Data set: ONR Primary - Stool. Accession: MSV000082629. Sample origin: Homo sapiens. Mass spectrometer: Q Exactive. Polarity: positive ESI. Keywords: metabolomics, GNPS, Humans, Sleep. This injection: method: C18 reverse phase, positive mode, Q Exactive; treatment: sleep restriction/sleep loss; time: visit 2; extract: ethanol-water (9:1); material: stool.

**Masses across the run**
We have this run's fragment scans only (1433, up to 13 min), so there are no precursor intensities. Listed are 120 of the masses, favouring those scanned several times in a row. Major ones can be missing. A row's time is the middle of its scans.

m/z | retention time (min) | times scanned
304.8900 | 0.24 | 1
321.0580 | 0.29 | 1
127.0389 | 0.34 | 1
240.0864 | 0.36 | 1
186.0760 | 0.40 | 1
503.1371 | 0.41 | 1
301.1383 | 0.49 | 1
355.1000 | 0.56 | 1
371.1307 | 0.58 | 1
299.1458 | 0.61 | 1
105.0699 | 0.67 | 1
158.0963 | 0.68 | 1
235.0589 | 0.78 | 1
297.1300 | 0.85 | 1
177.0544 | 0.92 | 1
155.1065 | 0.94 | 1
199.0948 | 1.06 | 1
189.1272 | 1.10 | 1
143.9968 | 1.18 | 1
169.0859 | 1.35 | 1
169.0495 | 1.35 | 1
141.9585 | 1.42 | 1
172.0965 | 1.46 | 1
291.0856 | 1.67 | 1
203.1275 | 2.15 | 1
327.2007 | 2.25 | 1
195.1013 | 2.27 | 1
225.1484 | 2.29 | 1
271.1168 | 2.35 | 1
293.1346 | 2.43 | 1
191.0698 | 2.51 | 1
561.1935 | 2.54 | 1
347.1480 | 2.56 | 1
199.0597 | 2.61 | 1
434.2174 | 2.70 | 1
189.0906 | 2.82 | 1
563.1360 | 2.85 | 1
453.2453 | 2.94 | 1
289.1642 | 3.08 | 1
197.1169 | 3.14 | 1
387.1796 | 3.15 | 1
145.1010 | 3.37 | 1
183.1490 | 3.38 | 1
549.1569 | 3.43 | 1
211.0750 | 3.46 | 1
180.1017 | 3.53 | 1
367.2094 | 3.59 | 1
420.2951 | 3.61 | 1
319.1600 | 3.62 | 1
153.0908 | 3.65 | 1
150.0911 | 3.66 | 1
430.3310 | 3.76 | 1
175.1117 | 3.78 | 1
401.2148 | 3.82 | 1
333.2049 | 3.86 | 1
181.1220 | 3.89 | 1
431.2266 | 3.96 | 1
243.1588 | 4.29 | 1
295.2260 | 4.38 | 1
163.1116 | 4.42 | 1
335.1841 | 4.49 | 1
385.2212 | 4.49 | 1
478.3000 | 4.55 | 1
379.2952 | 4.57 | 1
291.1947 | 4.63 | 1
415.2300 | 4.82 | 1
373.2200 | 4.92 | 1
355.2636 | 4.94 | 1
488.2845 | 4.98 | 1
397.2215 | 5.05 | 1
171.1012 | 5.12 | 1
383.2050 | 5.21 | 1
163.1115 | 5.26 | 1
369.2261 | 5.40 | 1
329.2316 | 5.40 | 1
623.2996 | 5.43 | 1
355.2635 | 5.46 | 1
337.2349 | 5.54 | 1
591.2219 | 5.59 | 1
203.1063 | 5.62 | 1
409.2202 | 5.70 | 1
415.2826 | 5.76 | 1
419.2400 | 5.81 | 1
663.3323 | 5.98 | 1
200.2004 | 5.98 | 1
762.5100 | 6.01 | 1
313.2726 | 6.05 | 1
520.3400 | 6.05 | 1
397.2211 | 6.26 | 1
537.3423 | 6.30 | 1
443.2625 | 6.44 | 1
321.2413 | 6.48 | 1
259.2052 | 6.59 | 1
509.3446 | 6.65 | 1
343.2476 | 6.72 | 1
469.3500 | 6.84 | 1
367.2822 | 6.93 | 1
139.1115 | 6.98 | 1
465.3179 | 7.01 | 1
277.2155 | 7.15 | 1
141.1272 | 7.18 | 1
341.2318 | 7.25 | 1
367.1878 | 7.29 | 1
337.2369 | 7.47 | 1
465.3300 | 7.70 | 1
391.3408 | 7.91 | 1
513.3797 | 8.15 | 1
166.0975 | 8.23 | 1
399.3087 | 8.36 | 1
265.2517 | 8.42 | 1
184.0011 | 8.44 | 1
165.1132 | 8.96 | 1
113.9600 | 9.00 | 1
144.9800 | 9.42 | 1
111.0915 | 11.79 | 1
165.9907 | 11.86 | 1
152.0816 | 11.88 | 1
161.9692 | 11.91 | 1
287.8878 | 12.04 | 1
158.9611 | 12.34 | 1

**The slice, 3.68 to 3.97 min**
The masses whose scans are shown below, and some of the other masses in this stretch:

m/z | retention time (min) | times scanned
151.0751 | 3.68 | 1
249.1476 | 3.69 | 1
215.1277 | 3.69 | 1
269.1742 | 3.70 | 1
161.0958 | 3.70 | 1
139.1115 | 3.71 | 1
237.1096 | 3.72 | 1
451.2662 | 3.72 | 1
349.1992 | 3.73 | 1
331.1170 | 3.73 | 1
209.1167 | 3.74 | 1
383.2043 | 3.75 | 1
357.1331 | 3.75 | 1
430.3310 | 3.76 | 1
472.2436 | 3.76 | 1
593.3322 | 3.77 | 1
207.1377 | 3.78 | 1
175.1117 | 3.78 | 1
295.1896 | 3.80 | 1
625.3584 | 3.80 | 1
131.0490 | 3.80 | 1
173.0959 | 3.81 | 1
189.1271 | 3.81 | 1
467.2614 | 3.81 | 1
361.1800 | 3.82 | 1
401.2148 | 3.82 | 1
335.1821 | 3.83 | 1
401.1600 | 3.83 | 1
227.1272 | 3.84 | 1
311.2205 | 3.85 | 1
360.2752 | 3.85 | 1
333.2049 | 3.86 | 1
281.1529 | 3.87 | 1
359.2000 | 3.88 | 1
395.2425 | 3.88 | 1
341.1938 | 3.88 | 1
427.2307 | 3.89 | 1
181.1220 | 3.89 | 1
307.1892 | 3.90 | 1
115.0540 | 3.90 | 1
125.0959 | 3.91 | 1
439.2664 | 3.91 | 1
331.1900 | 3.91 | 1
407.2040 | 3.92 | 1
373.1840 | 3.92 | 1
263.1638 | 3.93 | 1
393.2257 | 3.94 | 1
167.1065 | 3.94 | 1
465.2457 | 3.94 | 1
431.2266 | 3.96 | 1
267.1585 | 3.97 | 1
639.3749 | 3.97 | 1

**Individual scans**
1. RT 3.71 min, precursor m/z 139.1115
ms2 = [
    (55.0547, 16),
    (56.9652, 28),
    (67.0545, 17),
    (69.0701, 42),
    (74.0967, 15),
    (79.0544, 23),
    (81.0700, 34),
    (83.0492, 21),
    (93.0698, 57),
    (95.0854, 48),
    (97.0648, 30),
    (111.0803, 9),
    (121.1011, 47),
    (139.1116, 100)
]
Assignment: Composition C9H15O+; not identified further.
Peaks:
- m/z 55.0547 C4H7+ (C5H8O lost)
- m/z 67.0545 C5H7+ (C4H8O lost)
- m/z 69.0701 C5H9+ (C4H6O lost)
- m/z 79.0544 C6H7+ (C3H8O lost)
- m/z 81.0700 C6H9+ (C3H6O lost)
- m/z 83.0492 C5H7O+ (C4H8 lost)
- m/z 93.0698 C7H9+ (C2H6O lost)
- m/z 95.0854 C7H11+ (C2H4O lost)
- m/z 97.0648 C6H9O+ (C3H6 lost)
- m/z 111.0803 C7H11O+ (C2H4 lost)
- m/z 121.1011 C9H13+ (H2O lost)
- m/z 139.1116 precursor

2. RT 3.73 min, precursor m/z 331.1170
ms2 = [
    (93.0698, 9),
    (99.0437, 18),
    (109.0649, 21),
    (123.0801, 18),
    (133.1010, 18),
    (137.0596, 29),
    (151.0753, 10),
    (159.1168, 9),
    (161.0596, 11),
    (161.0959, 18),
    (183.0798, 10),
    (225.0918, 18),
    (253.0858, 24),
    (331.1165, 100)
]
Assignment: Ion formula probably C18H19O6+.
Peaks:
- m/z 93.0698 C7H9+
- m/z 99.0437 C5H7O2+
- m/z 109.0649 C7H9O+
- m/z 123.0801 C8H11O+
- m/z 133.1010 C10H13+ (C8H6O6 lost)
- m/z 137.0596 C8H9O2+ (C10H10O4 lost)
- m/z 151.0753 C9H11O2+ (C9H8O4 lost)
- m/z 159.1168 C12H15+ (C6H4O6 lost)
- m/z 161.0596 C10H9O2+ (C8H10O4 lost)
- m/z 161.0959 C11H13O+ (C7H6O5 lost)
- m/z 183.0798 C13H11O+ (C5H8O5 lost)
- m/z 225.0918 C15H13O2+ (C3H6O4 lost)
- m/z 253.0858 C16H13O3+ (C2H6O3 lost)
- m/z 331.1165 precursor

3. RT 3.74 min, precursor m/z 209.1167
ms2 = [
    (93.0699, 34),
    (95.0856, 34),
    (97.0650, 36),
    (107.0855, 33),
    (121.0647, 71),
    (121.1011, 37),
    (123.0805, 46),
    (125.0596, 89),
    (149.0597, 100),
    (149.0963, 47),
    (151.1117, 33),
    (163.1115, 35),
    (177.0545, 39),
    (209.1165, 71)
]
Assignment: Composition C12H17O3+; not identified further.
Peaks:
- m/z 93.0699 C7H9+ (C5H8O3 lost)
- m/z 95.0856 C7H11+ (C5H6O3 lost)
- m/z 97.0650 C6H9O+ (C6H8O2 lost)
- m/z 107.0855 C8H11+ (C4H6O3 lost)
- m/z 121.0647 C8H9O+ (C4H8O2 lost)
- m/z 121.1011 C9H13+ (C3H4O3 lost)
- m/z 123.0805 C8H11O+ (C4H6O2 lost)
- m/z 125.0596 C7H9O2+ (C5H8O lost)
- m/z 149.0597 C9H9O2+ (C3H8O lost)
- m/z 149.0963 C10H13O+ (C2H4O2 lost)
- m/z 151.1117 C10H15O+ (C2H2O2 lost)
- m/z 163.1115 C11H15O+ (CH2O2 lost)
- m/z 209.1165 precursor

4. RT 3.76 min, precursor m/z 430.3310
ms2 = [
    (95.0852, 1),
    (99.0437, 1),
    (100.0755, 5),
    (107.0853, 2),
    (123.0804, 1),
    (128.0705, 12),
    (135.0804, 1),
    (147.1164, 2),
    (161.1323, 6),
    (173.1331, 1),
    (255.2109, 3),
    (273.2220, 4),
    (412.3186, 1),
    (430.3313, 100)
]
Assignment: Composition C27H44NO3+; not identified further.
Peaks:
- m/z 95.0852 C7H11+
- m/z 99.0437 C5H7O2+
- m/z 100.0755 C5H10NO+
- m/z 107.0853 C8H11+
- m/z 123.0804 C8H11O+
- m/z 128.0705 C6H10NO2+
- m/z 135.0804 C9H11O+
- m/z 147.1164 C11H15+
- m/z 161.1323 C12H17+
- m/z 173.1331 C13H17+
- m/z 255.2109 C19H27+ (C8H17NO3 lost)
- m/z 273.2220 C19H29O+ (C8H15NO2 lost)
- m/z 430.3313 precursor

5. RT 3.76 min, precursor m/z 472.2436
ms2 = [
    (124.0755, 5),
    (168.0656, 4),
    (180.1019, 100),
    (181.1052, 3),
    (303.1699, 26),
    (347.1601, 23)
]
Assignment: Candidate ion formulas, none certain: C25H34N3O6+ 0.61. The first would be C25H33N3O6 as [M+H]+. If C25H34N3O6+: assigned ions: 347.1601 C18H23N2O5+, 303.1699 C17H23N2O3+, 180.1019 C10H14NO2+, 168.0656 C8H10NO3+, 124.0755 C7H10NO+.

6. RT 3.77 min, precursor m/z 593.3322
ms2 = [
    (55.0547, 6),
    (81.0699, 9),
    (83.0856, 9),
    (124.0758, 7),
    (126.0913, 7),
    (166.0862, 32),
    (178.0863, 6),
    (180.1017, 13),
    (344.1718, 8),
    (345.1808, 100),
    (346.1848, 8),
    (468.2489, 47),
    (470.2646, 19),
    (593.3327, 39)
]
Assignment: Tentatively Urobilinogen, CCC1=C(C)C(Cc2[nH]c(Cc3[nH]c(CC4NC(=O)C(C)=C4CC)c(C)c3CCC(=O)O)c(CCC(=O)O)c2C)NC1=O (C33H44N4O6, [M+H]+). Class: Tetrapyrroles and derivatives.
Peaks:
- m/z 55.0547 C4H7+
- m/z 81.0699 C6H9+
- m/z 83.0856 C6H11+
- m/z 124.0758 C7H10NO+
- m/z 126.0913 C7H12NO+
- m/z 166.0862 C9H12NO2+
- m/z 178.0863 C10H12NO2+
- m/z 180.1017 C10H14NO2+
- m/z 345.1808 C19H25N2O4+
- m/z 468.2489 C26H34N3O5+ (C7H11NO lost)
- m/z 470.2646 C26H36N3O5+ (C7H9NO lost)
- m/z 593.3327 precursor
Structure candidates for C33H44N4O6 [M+H]+, most likely first:
- Urobilinogen, CCC1=C(C)C(Cc2[nH]c(Cc3[nH]c(CC4NC(=O)C(C)=C4CC)c(C)c3CCC(=O)O)c(CCC(=O)O)c2C)NC1=O 54%
- none of these 46%

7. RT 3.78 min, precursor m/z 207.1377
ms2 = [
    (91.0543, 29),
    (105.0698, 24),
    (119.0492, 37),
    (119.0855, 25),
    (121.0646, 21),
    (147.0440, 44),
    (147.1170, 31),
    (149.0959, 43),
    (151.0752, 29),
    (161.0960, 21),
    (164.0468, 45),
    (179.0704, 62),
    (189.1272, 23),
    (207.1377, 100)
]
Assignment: Composition C13H19O2+; not identified further.
Peaks:
- m/z 91.0543 C7H7+ (C6H12O2 lost)
- m/z 105.0698 C8H9+ (C5H10O2 lost)
- m/z 119.0492 C8H7O+ (C5H12O lost)
- m/z 119.0855 C9H11+ (C4H8O2 lost)
- m/z 121.0646 C8H9O+ (C5H10O lost)
- m/z 147.1170 C11H15+ (C2H4O2 lost)
- m/z 149.0959 C10H13O+ (C3H6O lost)
- m/z 151.0752 C9H11O2+ (C4H8 lost)
- m/z 161.0960 C11H13O+ (C2H6O lost)
- m/z 189.1272 C13H17O+ (H2O lost)
- m/z 207.1377 precursor

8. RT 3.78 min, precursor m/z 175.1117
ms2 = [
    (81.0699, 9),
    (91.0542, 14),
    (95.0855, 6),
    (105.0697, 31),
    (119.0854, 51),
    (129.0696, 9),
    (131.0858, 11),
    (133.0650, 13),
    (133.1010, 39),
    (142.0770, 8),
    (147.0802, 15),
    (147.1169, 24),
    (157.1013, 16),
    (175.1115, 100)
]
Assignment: Composition C12H15O+; not identified further.
Peaks:
- m/z 81.0699 C6H9+ (C6H6O lost)
- m/z 91.0542 C7H7+ (C5H8O lost)
- m/z 95.0855 C7H11+ (C5H4O lost)
- m/z 105.0697 C8H9+ (C4H6O lost)
- m/z 119.0854 C9H11+ (C3H4O lost)
- m/z 129.0696 C10H9+ (C2H6O lost)
- m/z 131.0858 C10H11+ (C2H4O lost)
- m/z 133.0650 C9H9O+ (C3H6 lost)
- m/z 133.1010 C10H13+ (C2H2O lost)
- m/z 142.0770 C11H10+•
- m/z 147.0802 C10H11O+ (C2H4 lost)
- m/z 147.1169 C11H15+ (CO lost)
- m/z 157.1013 C12H13+ (H2O lost)
- m/z 175.1115 precursor

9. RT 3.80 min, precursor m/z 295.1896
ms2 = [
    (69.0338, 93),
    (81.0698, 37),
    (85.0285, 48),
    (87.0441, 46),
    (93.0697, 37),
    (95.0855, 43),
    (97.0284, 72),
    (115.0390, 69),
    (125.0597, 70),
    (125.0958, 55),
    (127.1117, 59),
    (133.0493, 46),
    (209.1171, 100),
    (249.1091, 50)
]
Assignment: Composition C17H27O4+; not identified further.
Peaks:
- m/z 69.0338 C4H5O+
- m/z 81.0698 C6H9+
- m/z 85.0285 C4H5O2+
- m/z 87.0441 C4H7O2+
- m/z 93.0697 C7H9+
- m/z 95.0855 C7H11+
- m/z 97.0284 C5H5O2+ (C12H22O2 lost)
- m/z 115.0390 C5H7O3+ (C12H20O lost)
- m/z 125.0597 C7H9O2+ (C10H18O2 lost)
- m/z 125.0958 C8H13O+ (C9H14O3 lost)
- m/z 127.1117 C8H15O+ (C9H12O3 lost)
- m/z 133.0493 C5H9O4+ (C12H18 lost)
- m/z 209.1171 C12H17O3+ (C5H10O lost)

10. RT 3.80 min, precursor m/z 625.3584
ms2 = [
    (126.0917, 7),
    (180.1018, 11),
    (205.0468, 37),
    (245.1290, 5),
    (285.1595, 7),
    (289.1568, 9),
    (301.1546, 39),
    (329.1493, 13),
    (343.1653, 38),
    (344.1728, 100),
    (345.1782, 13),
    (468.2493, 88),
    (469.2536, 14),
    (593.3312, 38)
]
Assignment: C34H49N4O7+; most likely C34H48N4O7 as [M+H]+. No structure assigned. Class: Tetrapyrroles and derivatives.
Peaks:
- m/z 126.0917 C7H12NO+
- m/z 180.1018 C10H14NO2+
- m/z 245.1290 C14H17N2O2+
- m/z 285.1595 C17H21N2O2+
- m/z 301.1546 C17H21N2O3+
- m/z 329.1493 C18H21N2O4+
- m/z 343.1653 C19H23N2O4+
- m/z 344.1728 C19H24N2O4+•
- m/z 468.2493 C26H34N3O5+ (C8H15NO2 lost)
- m/z 593.3312 C33H45N4O6+ (CH4O lost)

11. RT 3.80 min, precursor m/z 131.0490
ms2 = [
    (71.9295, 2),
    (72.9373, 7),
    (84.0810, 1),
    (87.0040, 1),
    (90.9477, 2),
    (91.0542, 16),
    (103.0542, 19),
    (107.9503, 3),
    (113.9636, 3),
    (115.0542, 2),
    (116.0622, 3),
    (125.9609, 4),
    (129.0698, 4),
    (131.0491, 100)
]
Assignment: Composition C9H7O+; not identified further. Class: Cinnamic acids and derivatives.
Peaks:
- m/z 103.0542 C8H7+ (CO lost)
- m/z 131.0491 precursor

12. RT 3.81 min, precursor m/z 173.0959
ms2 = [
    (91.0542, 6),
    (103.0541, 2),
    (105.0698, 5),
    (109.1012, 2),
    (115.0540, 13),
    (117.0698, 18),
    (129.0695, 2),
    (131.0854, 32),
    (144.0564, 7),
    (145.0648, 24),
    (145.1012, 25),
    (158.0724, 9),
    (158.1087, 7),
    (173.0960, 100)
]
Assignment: Composition C12H13O+; not identified further.
Peaks:
- m/z 91.0542 C7H7+ (C5H6O lost)
- m/z 103.0541 C8H7+ (C4H6O lost)
- m/z 105.0698 C8H9+ (C4H4O lost)
- m/z 115.0540 C9H7+ (C3H6O lost)
- m/z 117.0698 C9H9+ (C3H4O lost)
- m/z 129.0695 C10H9+ (C2H4O lost)
- m/z 131.0854 C10H11+ (C2H2O lost)
- m/z 144.0564 C10H8O+•
- m/z 145.0648 C10H9O+ (C2H4 lost)
- m/z 145.1012 C11H13+ (CO lost)
- m/z 158.0724 C11H10O+•
- m/z 173.0960 precursor

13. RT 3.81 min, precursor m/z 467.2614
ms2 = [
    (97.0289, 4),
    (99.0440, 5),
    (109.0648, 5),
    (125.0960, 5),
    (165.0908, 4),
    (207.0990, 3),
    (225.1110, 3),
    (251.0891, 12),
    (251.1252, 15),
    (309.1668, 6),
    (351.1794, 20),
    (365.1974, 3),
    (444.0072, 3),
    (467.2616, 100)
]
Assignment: Ion formula probably C23H40NaO8+. This scan alone may not settle the call.
Peaks:
- m/z 97.0289 C5H5O2+
- m/z 99.0440 C5H7O2+
- m/z 109.0648 C7H9O+
- m/z 125.0960 C8H13O+
- m/z 165.0908 C10H13O2+
- m/z 207.0990 C10H16NaO3+
- m/z 251.0891 C11H16NaO5+
- m/z 251.1252 C12H20NaO4+
- m/z 309.1668 C15H26NaO5+ (C8H14O3 lost)
- m/z 467.2616 precursor

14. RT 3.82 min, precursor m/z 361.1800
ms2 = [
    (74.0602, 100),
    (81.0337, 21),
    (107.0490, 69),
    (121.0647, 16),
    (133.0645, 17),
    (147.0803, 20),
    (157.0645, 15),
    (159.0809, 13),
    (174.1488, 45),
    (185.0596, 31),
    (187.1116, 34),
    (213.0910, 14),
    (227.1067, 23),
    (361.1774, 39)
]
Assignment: Low-mass fragments fit 174.1488 C9H20NO2+, 121.0647 C8H9O+, 107.0490 C7H7O+, 81.0337 C5H5O+, 74.0602 C3H8NO+.

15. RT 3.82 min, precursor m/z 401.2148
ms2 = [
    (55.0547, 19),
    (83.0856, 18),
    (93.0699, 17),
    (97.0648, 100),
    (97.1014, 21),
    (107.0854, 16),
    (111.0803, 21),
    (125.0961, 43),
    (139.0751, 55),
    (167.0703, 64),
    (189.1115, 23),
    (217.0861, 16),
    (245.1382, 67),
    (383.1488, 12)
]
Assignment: Low-mass fragments fit 125.0961 C8H13O+, 111.0803 C7H11O+, 107.0854 C8H11+, 97.1014 C7H13+, 97.0648 C6H9O+, 93.0699 C7H9+, 83.0856 C6H11+, 55.0547 C4H7+.

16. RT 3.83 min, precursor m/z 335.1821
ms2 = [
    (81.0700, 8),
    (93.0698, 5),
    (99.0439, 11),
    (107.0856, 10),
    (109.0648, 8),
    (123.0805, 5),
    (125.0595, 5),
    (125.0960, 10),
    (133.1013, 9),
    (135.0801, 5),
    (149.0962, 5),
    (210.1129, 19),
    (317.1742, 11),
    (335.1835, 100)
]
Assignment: Ion formula probably C17H28NaO5+. The call may need more than this one scan.
Peaks:
- m/z 81.0700 C6H9+
- m/z 93.0698 C7H9+
- m/z 99.0439 C5H7O2+
- m/z 107.0856 C8H11+
- m/z 109.0648 C7H9O+
- m/z 123.0805 C8H11O+
- m/z 125.0595 C7H9O2+
- m/z 125.0960 C8H13O+
- m/z 133.1013 C10H13+
- m/z 135.0801 C9H11O+
- m/z 149.0962 C10H13O+ (C7H15NaO4 lost)
- m/z 335.1835 precursor

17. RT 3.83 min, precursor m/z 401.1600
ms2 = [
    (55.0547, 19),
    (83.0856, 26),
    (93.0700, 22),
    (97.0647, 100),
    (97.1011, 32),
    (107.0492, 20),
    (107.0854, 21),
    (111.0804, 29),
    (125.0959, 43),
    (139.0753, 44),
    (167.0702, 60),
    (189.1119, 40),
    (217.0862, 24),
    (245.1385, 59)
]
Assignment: C22H25O7+; most likely C22H24O7 as [M+H]+. No structure assigned.
Peaks:
- m/z 55.0547 C4H7+
- m/z 83.0856 C6H11+
- m/z 93.0700 C7H9+
- m/z 97.0647 C6H9O+
- m/z 97.1011 C7H13+
- m/z 107.0492 C7H7O+
- m/z 107.0854 C8H11+
- m/z 111.0804 C7H11O+
- m/z 125.0959 C8H13O+
- m/z 139.0753 C8H11O2+
- m/z 167.0702 C9H11O3+
- m/z 189.1119 C9H17O4+
- m/z 217.0862 C13H13O3+ (C9H12O4 lost)
Structure candidates for C22H26O8 [M+H-H2O]+, most likely first:
- syringaresinol, COc1cc(C2OCC3C(c4cc(OC)c(O)c(OC)c4)OCC23)cc(OC)c1O 10%
- none of these 90%

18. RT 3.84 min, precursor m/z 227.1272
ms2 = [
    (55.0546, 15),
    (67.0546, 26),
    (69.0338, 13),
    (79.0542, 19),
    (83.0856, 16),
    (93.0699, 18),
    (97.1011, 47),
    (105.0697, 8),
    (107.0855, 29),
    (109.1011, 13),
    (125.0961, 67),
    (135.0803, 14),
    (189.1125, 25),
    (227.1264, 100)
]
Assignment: Composition C12H19O4+; not identified further.
Peaks:
- m/z 55.0546 C4H7+ (C8H12O4 lost)
- m/z 67.0546 C5H7+ (C7H12O4 lost)
- m/z 69.0338 C4H5O+ (C8H14O3 lost)
- m/z 79.0542 C6H7+ (C6H12O4 lost)
- m/z 83.0856 C6H11+ (C6H8O4 lost)
- m/z 93.0699 C7H9+ (C5H10O4 lost)
- m/z 97.1011 C7H13+ (C5H6O4 lost)
- m/z 105.0697 C8H9+ (C4H10O4 lost)
- m/z 107.0855 C8H11+ (C4H8O4 lost)
- m/z 109.1011 C8H13+ (C4H6O4 lost)
- m/z 125.0961 C8H13O+ (C4H6O3 lost)
- m/z 135.0803 C9H11O+ (C3H8O3 lost)
- m/z 189.1125 C9H17O4+ (C3H2 lost)
- m/z 227.1264 precursor

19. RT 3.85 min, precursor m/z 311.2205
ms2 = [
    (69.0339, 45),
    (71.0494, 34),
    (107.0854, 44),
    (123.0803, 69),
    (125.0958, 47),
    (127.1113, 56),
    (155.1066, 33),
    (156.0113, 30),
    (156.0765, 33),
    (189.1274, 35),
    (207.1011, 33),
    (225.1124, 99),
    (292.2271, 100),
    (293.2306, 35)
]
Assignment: Composition C18H31O4+; not identified further. This scan alone may not settle the call.
Peaks:
- m/z 69.0339 C4H5O+
- m/z 71.0494 C4H7O+
- m/z 107.0854 C8H11+
- m/z 123.0803 C8H11O+ (C10H20O3 lost)
- m/z 125.0958 C8H13O+ (C10H18O3 lost)
- m/z 127.1113 C8H15O+ (C10H16O3 lost)
- m/z 155.1066 C9H15O2+ (C9H16O2 lost)
- m/z 225.1124 C12H17O4+ (C6H14 lost)

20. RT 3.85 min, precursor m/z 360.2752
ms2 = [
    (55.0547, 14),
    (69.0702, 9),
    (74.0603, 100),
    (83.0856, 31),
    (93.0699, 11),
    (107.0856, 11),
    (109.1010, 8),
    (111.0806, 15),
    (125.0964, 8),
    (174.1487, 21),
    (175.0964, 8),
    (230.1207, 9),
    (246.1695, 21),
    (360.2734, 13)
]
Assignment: Low-mass fragments fit 174.1487 C9H20NO2+, 125.0964 C8H13O+, 111.0806 C7H11O+, 109.1010 C8H13+, 107.0856 C8H11+, 93.0699 C7H9+, 83.0856 C6H11+, 74.0603 C3H8NO+, 69.0702 C5H9+, 55.0547 C4H7+. Candidate ion formulas, none certain: C19H38NO5+ 0.43.

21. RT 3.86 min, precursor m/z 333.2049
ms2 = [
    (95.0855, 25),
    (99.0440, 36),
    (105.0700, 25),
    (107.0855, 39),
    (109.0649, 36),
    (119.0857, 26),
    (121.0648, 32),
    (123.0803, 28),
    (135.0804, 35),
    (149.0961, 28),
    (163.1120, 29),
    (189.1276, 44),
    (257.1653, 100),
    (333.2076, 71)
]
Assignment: C20H29O4+; most likely C20H28O4 as [M+H]+. No structure assigned.
Peaks:
- m/z 95.0855 C7H11+
- m/z 99.0440 C5H7O2+
- m/z 105.0700 C8H9+
- m/z 107.0855 C8H11+
- m/z 109.0649 C7H9O+
- m/z 119.0857 C9H11+
- m/z 121.0648 C8H9O+
- m/z 123.0803 C8H11O+
- m/z 135.0804 C9H11O+ (C11H18O3 lost)
- m/z 149.0961 C10H13O+ (C10H16O3 lost)
- m/z 163.1120 C11H15O+ (C9H14O3 lost)
- m/z 189.1276 C13H17O+ (C7H12O3 lost)
- m/z 333.2076 precursor
Structure candidates for C20H28O4 [M+H]+, most likely first:
- C=C1C(O)OC2C=C(C)CC3C=C(CCC=C(C)CCC12)C(O)O3 7%
- CC(=CC1CC(C)=CC(=O)O1)CCCC(C)C1=CC(=O)C(C)(C)O1 3%
- none of these 90%

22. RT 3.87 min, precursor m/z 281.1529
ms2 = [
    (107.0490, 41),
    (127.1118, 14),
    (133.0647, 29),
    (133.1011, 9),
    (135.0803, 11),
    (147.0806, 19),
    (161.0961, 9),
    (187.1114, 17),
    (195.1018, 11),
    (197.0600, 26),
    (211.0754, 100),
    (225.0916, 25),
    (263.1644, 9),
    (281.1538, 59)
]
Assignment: C19H21O2+; most likely C19H20O2 as [M+H]+. No structure assigned.
Peaks:
- m/z 107.0490 C7H7O+ (C12H14O lost)
- m/z 127.1118 C8H15O+ (C11H6O lost)
- m/z 133.0647 C9H9O+ (C10H12O lost)
- m/z 133.1011 C10H13+ (C9H8O2 lost)
- m/z 135.0803 C9H11O+ (C10H10O lost)
- m/z 147.0806 C10H11O+ (C9H10O lost)
- m/z 161.0961 C11H13O+ (C8H8O lost)
- m/z 187.1114 C13H15O+ (C6H6O lost)
- m/z 197.0600 C13H9O2+ (C6H12 lost)
- m/z 211.0754 C14H11O2+ (C5H10 lost)
- m/z 225.0916 C15H13O2+ (C4H8 lost)
- m/z 281.1538 precursor

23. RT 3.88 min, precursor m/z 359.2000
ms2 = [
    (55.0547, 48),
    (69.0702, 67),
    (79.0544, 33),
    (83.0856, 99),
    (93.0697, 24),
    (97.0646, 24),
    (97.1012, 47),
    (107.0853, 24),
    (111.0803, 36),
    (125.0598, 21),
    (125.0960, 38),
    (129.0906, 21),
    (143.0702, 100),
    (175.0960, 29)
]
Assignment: Low-mass fragments fit 143.0702 C7H11O3+, 129.0906 C7H13O2+, 125.0960 C8H13O+, 125.0598 C7H9O2+, 111.0803 C7H11O+, 107.0853 C8H11+, 97.1012 C7H13+, 97.0646 C6H9O+, 93.0697 C7H9+, 83.0856 C6H11+, 79.0544 C6H7+, 69.0702 C5H9+, 55.0547 C4H7+. Candidate ion formulas, none certain: C17H31N2O4S+ 0.13.

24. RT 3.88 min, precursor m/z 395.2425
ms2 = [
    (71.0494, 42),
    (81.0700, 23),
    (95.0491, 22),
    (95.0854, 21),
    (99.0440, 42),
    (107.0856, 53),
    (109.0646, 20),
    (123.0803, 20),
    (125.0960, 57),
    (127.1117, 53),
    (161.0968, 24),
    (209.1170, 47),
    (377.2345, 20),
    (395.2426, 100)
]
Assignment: Ion formula probably C22H35O6+.
Peaks:
- m/z 71.0494 C4H7O+
- m/z 81.0700 C6H9+
- m/z 95.0491 C6H7O+
- m/z 95.0854 C7H11+
- m/z 99.0440 C5H7O2+
- m/z 107.0856 C8H11+
- m/z 109.0646 C7H9O+
- m/z 123.0803 C8H11O+
- m/z 125.0960 C8H13O+
- m/z 127.1117 C8H15O+
- m/z 161.0968 C11H13O+
- m/z 209.1170 C12H17O3+ (C10H18O3 lost)
- m/z 395.2426 precursor

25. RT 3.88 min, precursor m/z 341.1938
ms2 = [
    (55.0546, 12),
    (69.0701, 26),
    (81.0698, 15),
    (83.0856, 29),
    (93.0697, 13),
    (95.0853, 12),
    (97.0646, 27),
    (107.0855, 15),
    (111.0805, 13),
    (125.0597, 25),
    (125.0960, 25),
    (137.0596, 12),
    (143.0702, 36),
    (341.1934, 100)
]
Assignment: Low-mass fragments fit 143.0702 C7H11O3+, 125.0960 C8H13O+, 125.0597 C7H9O2+, 111.0805 C7H11O+, 107.0855 C8H11+, 97.0646 C6H9O+, 95.0853 C7H11+, 93.0697 C7H9+, 83.0856 C6H11+, 81.0698 C6H9+, 69.0701 C5H9+, 55.0546 C4H7+.

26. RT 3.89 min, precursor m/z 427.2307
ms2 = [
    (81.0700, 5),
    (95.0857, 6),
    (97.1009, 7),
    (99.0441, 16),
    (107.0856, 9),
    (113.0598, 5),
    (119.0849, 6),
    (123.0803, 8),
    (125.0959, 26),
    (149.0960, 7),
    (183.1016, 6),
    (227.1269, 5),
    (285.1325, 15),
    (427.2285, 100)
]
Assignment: Low-mass fragments fit 149.0960 C10H13O+, 125.0959 C8H13O+, 123.0803 C8H11O+, 119.0849 C9H11+, 113.0598 C6H9O2+, 107.0856 C8H11+, 99.0441 C5H7O2+, 97.1009 C7H13+, 95.0857 C7H11+, 81.0700 C6H9+. Candidate ion formulas, none certain: C22H35O8+ 0.23.

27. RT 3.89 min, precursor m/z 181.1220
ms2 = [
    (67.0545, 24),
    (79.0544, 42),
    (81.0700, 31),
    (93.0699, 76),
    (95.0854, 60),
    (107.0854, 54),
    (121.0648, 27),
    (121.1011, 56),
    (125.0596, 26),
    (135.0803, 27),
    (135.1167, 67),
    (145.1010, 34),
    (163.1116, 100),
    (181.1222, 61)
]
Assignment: C11H17O2+ fits the precursor's mass; [M+H]+ of C11H16O2. Structure not assigned.
Peaks:
- m/z 67.0545 C5H7+ (C6H10O2 lost)
- m/z 79.0544 C6H7+ (C5H10O2 lost)
- m/z 81.0700 C6H9+ (C5H8O2 lost)
- m/z 93.0699 C7H9+ (C4H8O2 lost)
- m/z 95.0854 C7H11+ (C4H6O2 lost)
- m/z 107.0854 C8H11+ (C3H6O2 lost)
- m/z 121.0648 C8H9O+ (C3H8O lost)
- m/z 121.1011 C9H13+ (C2H4O2 lost)
- m/z 125.0596 C7H9O2+ (C4H8 lost)
- m/z 135.0803 C9H11O+ (C2H6O lost)
- m/z 135.1167 C10H15+ (CH2O2 lost)
- m/z 145.1010 C11H13+ (2 H2O lost)
- m/z 163.1116 C11H15O+ (H2O lost)
- m/z 181.1222 precursor

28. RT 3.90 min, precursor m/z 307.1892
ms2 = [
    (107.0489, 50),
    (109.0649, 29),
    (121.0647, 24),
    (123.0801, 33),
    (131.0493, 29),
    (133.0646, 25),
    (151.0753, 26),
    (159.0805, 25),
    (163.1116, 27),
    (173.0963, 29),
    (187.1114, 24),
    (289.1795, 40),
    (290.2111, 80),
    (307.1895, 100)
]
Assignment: Ion formula probably C18H27O4+.
Peaks:
- m/z 107.0489 C7H7O+
- m/z 109.0649 C7H9O+ (C11H18O3 lost)
- m/z 121.0647 C8H9O+ (C10H18O3 lost)
- m/z 123.0801 C8H11O+ (C10H16O3 lost)
- m/z 131.0493 C9H7O+ (C9H20O3 lost)
- m/z 133.0646 C9H9O+ (C9H18O3 lost)
- m/z 151.0753 C9H11O2+ (C9H16O2 lost)
- m/z 159.0805 C11H11O+ (C7H16O3 lost)
- m/z 163.1116 C11H15O+ (C7H12O3 lost)
- m/z 173.0963 C12H13O+ (C6H14O3 lost)
- m/z 187.1114 C13H15O+ (C5H12O3 lost)
- m/z 289.1795 C18H25O3+ (H2O lost)
- m/z 307.1895 precursor

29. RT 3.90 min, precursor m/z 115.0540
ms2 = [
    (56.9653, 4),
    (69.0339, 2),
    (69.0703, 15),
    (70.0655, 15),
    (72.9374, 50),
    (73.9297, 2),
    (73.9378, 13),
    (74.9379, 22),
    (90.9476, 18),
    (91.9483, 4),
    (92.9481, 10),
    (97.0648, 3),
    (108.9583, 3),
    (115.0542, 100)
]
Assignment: No confident match or formula.

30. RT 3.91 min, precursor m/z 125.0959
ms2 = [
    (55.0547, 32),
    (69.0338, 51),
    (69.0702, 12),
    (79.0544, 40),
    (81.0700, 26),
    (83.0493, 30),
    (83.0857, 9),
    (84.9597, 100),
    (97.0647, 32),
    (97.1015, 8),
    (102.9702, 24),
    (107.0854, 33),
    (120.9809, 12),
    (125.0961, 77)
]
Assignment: C8H13O+; most likely C8H12O as [M+H]+. No structure assigned.
Peaks:
- m/z 55.0547 C4H7+ (C4H6O lost)
- m/z 69.0338 C4H5O+ (C4H8 lost)
- m/z 69.0702 C5H9+ (C3H4O lost)
- m/z 79.0544 C6H7+ (C2H6O lost)
- m/z 81.0700 C6H9+ (C2H4O lost)
- m/z 83.0493 C5H7O+ (C3H6 lost)
- m/z 83.0857 C6H11+ (C2H2O lost)
- m/z 97.0647 C6H9O+ (C2H4 lost)
- m/z 97.1015 C7H13+ (CO lost)
- m/z 107.0854 C8H11+ (H2O lost)
- m/z 125.0961 precursor

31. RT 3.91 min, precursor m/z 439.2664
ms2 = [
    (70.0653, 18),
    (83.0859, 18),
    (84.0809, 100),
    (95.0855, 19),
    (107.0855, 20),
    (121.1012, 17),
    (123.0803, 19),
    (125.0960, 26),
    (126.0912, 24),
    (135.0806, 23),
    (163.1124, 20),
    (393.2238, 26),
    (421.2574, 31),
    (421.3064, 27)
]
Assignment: Mass differences fit H2O to 421.2574. Low-mass fragments fit 135.0806 C9H11O+, 126.0912 C7H12NO+, 125.0960 C8H13O+, 123.0803 C8H11O+, 121.1012 C9H13+, 107.0855 C8H11+, 95.0855 C7H11+, 84.0809 C5H10N+, 83.0859 C6H11+, 70.0653 C4H8N+.

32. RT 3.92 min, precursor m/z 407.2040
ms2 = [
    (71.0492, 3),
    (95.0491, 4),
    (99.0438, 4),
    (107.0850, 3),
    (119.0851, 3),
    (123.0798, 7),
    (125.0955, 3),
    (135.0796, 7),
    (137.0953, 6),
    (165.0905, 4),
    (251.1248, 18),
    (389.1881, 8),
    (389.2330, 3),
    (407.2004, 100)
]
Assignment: Low-mass fragments fit 119.0851 C9H11+, 107.0850 C8H11+, 99.0438 C5H7O2+, 95.0491 C6H7O+, 71.0492 C4H7O+.

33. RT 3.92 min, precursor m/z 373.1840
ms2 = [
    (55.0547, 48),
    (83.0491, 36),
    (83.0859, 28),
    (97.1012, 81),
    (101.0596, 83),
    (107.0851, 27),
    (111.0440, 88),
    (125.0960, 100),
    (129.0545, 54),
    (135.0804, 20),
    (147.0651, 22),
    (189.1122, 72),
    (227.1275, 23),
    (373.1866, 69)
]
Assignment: Mass differences fit C6H10O4 to 227.1275. Low-mass fragments fit 147.0651 C6H11O4+, 135.0804 C9H11O+, 129.0545 C6H9O3+, 125.0960 C8H13O+, 111.0440 C6H7O2+, 107.0851 C8H11+, 101.0596 C5H9O2+, 97.1012 C7H13+, 83.0859 C6H11+, 83.0491 C5H7O+, 55.0547 C4H7+. Candidate ion formulas, none certain: C18H29O8+ 0.44.

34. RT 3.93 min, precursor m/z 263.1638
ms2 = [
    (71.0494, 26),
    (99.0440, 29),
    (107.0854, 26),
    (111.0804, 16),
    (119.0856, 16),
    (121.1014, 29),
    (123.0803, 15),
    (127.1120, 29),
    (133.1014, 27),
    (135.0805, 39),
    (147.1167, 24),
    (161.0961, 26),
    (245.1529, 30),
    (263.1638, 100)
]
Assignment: Composition C16H23O3+; not identified further.
Peaks:
- m/z 71.0494 C4H7O+ (C12H16O2 lost)
- m/z 99.0440 C5H7O2+ (C11H16O lost)
- m/z 107.0854 C8H11+ (C8H12O3 lost)
- m/z 111.0804 C7H11O+ (C9H12O2 lost)
- m/z 119.0856 C9H11+ (C7H12O3 lost)
- m/z 121.1014 C9H13+ (C7H10O3 lost)
- m/z 123.0803 C8H11O+ (C8H12O2 lost)
- m/z 127.1120 C8H15O+ (C8H8O2 lost)
- m/z 133.1014 C10H13+ (C6H10O3 lost)
- m/z 135.0805 C9H11O+ (C7H12O2 lost)
- m/z 147.1167 C11H15+ (C5H8O3 lost)
- m/z 161.0961 C11H13O+ (C5H10O2 lost)
- m/z 245.1529 C16H21O2+ (H2O lost)
- m/z 263.1638 precursor

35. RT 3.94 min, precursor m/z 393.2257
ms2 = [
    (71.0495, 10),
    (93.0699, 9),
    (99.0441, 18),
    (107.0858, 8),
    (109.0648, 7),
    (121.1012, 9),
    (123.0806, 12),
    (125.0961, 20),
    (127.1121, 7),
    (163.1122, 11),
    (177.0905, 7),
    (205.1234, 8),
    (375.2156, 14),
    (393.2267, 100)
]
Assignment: Ion formula probably C20H34NaO6+.
Peaks:
- m/z 71.0495 C4H7O+
- m/z 93.0699 C7H9+
- m/z 99.0441 C5H7O2+
- m/z 107.0858 C8H11+
- m/z 109.0648 C7H9O+
- m/z 121.1012 C9H13+
- m/z 123.0806 C8H11O+
- m/z 125.0961 C8H13O+
- m/z 127.1121 C8H15O+
- m/z 163.1122 C11H15O+
- m/z 177.0905 C11H13O2+
- m/z 393.2267 precursor

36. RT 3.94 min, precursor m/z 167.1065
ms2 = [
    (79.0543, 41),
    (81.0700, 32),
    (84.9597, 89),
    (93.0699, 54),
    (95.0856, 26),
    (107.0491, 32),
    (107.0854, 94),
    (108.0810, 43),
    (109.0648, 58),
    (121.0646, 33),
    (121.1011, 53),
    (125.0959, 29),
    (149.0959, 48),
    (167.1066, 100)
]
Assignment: Composition C10H15O2+; not identified further.
Peaks:
- m/z 79.0543 C6H7+ (C4H8O2 lost)
- m/z 81.0700 C6H9+ (C4H6O2 lost)
- m/z 93.0699 C7H9+ (C3H6O2 lost)
- m/z 95.0856 C7H11+ (C3H4O2 lost)
- m/z 107.0491 C7H7O+ (C3H8O lost)
- m/z 107.0854 C8H11+ (C2H4O2 lost)
- m/z 109.0648 C7H9O+ (C3H6O lost)
- m/z 121.0646 C8H9O+ (C2H6O lost)
- m/z 121.1011 C9H13+ (CH2O2 lost)
- m/z 125.0959 C8H13O+ (C2H2O lost)
- m/z 149.0959 C10H13O+ (H2O lost)
- m/z 167.1066 precursor

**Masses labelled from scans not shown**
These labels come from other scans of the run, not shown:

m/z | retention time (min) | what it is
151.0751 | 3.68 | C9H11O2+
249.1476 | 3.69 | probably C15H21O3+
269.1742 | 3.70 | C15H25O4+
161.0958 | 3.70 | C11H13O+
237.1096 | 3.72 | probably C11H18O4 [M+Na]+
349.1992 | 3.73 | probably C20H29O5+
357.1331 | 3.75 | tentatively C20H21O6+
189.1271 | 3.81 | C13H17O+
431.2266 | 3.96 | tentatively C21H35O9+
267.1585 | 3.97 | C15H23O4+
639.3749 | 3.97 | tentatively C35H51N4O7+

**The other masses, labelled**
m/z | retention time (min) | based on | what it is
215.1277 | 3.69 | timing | probably [M+H]+ of the molecule that gives 237.1096 (C11H18O4)
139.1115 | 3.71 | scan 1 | C9H15O+
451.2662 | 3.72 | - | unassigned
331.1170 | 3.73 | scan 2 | tentatively C18H19O6+
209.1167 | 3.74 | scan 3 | C12H17O3+
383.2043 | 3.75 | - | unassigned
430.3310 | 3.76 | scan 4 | C27H44NO3+
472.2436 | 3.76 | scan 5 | unassigned
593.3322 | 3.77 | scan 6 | tentatively Urobilinogen, C33H44N4O6 [M+H]+
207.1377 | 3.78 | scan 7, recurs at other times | C13H19O2+ (perhaps background, or a peak's tail)
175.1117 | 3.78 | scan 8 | C12H15O+
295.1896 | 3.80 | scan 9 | C17H27O4+
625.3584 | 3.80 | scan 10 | probably C34H48N4O7 [M+H]+
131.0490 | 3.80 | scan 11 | C9H7O+
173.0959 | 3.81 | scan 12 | C12H13O+
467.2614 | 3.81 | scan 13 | tentatively C23H40NaO8+
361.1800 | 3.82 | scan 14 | unassigned
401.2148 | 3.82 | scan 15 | unassigned
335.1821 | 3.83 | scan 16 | tentatively C17H28NaO5+
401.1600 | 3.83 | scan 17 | probably C22H24O7 [M+H]+
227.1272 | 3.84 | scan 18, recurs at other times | C12H19O4+ (perhaps background, or a peak's tail)
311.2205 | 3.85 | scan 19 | probably C18H31O4+
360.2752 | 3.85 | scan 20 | unassigned
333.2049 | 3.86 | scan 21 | probably C20H28O4 [M+H]+
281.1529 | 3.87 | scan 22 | probably C19H20O2 [M+H]+
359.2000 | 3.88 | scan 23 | unassigned
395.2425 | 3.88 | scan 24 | tentatively C22H35O6+
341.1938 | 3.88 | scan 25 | unassigned
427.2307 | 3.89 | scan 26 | unassigned
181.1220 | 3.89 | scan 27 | probably C11H16O2 [M+H]+
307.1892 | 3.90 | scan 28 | tentatively C18H27O4+
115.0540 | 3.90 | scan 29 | unassigned
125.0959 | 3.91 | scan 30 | probably C8H12O [M+H]+
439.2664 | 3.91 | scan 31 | unassigned
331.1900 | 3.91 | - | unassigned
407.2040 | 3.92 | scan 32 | unassigned
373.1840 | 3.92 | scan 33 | unassigned
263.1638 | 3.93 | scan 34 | C16H23O3+
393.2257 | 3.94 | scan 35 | tentatively C20H34NaO6+
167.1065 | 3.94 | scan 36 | C10H15O2+
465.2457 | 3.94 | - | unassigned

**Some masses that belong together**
- At 3.72 min, 2 masses probably come from one molecule, C11H18O4: 237.1096 [M+Na]+ and 215.1277 [M+H]+.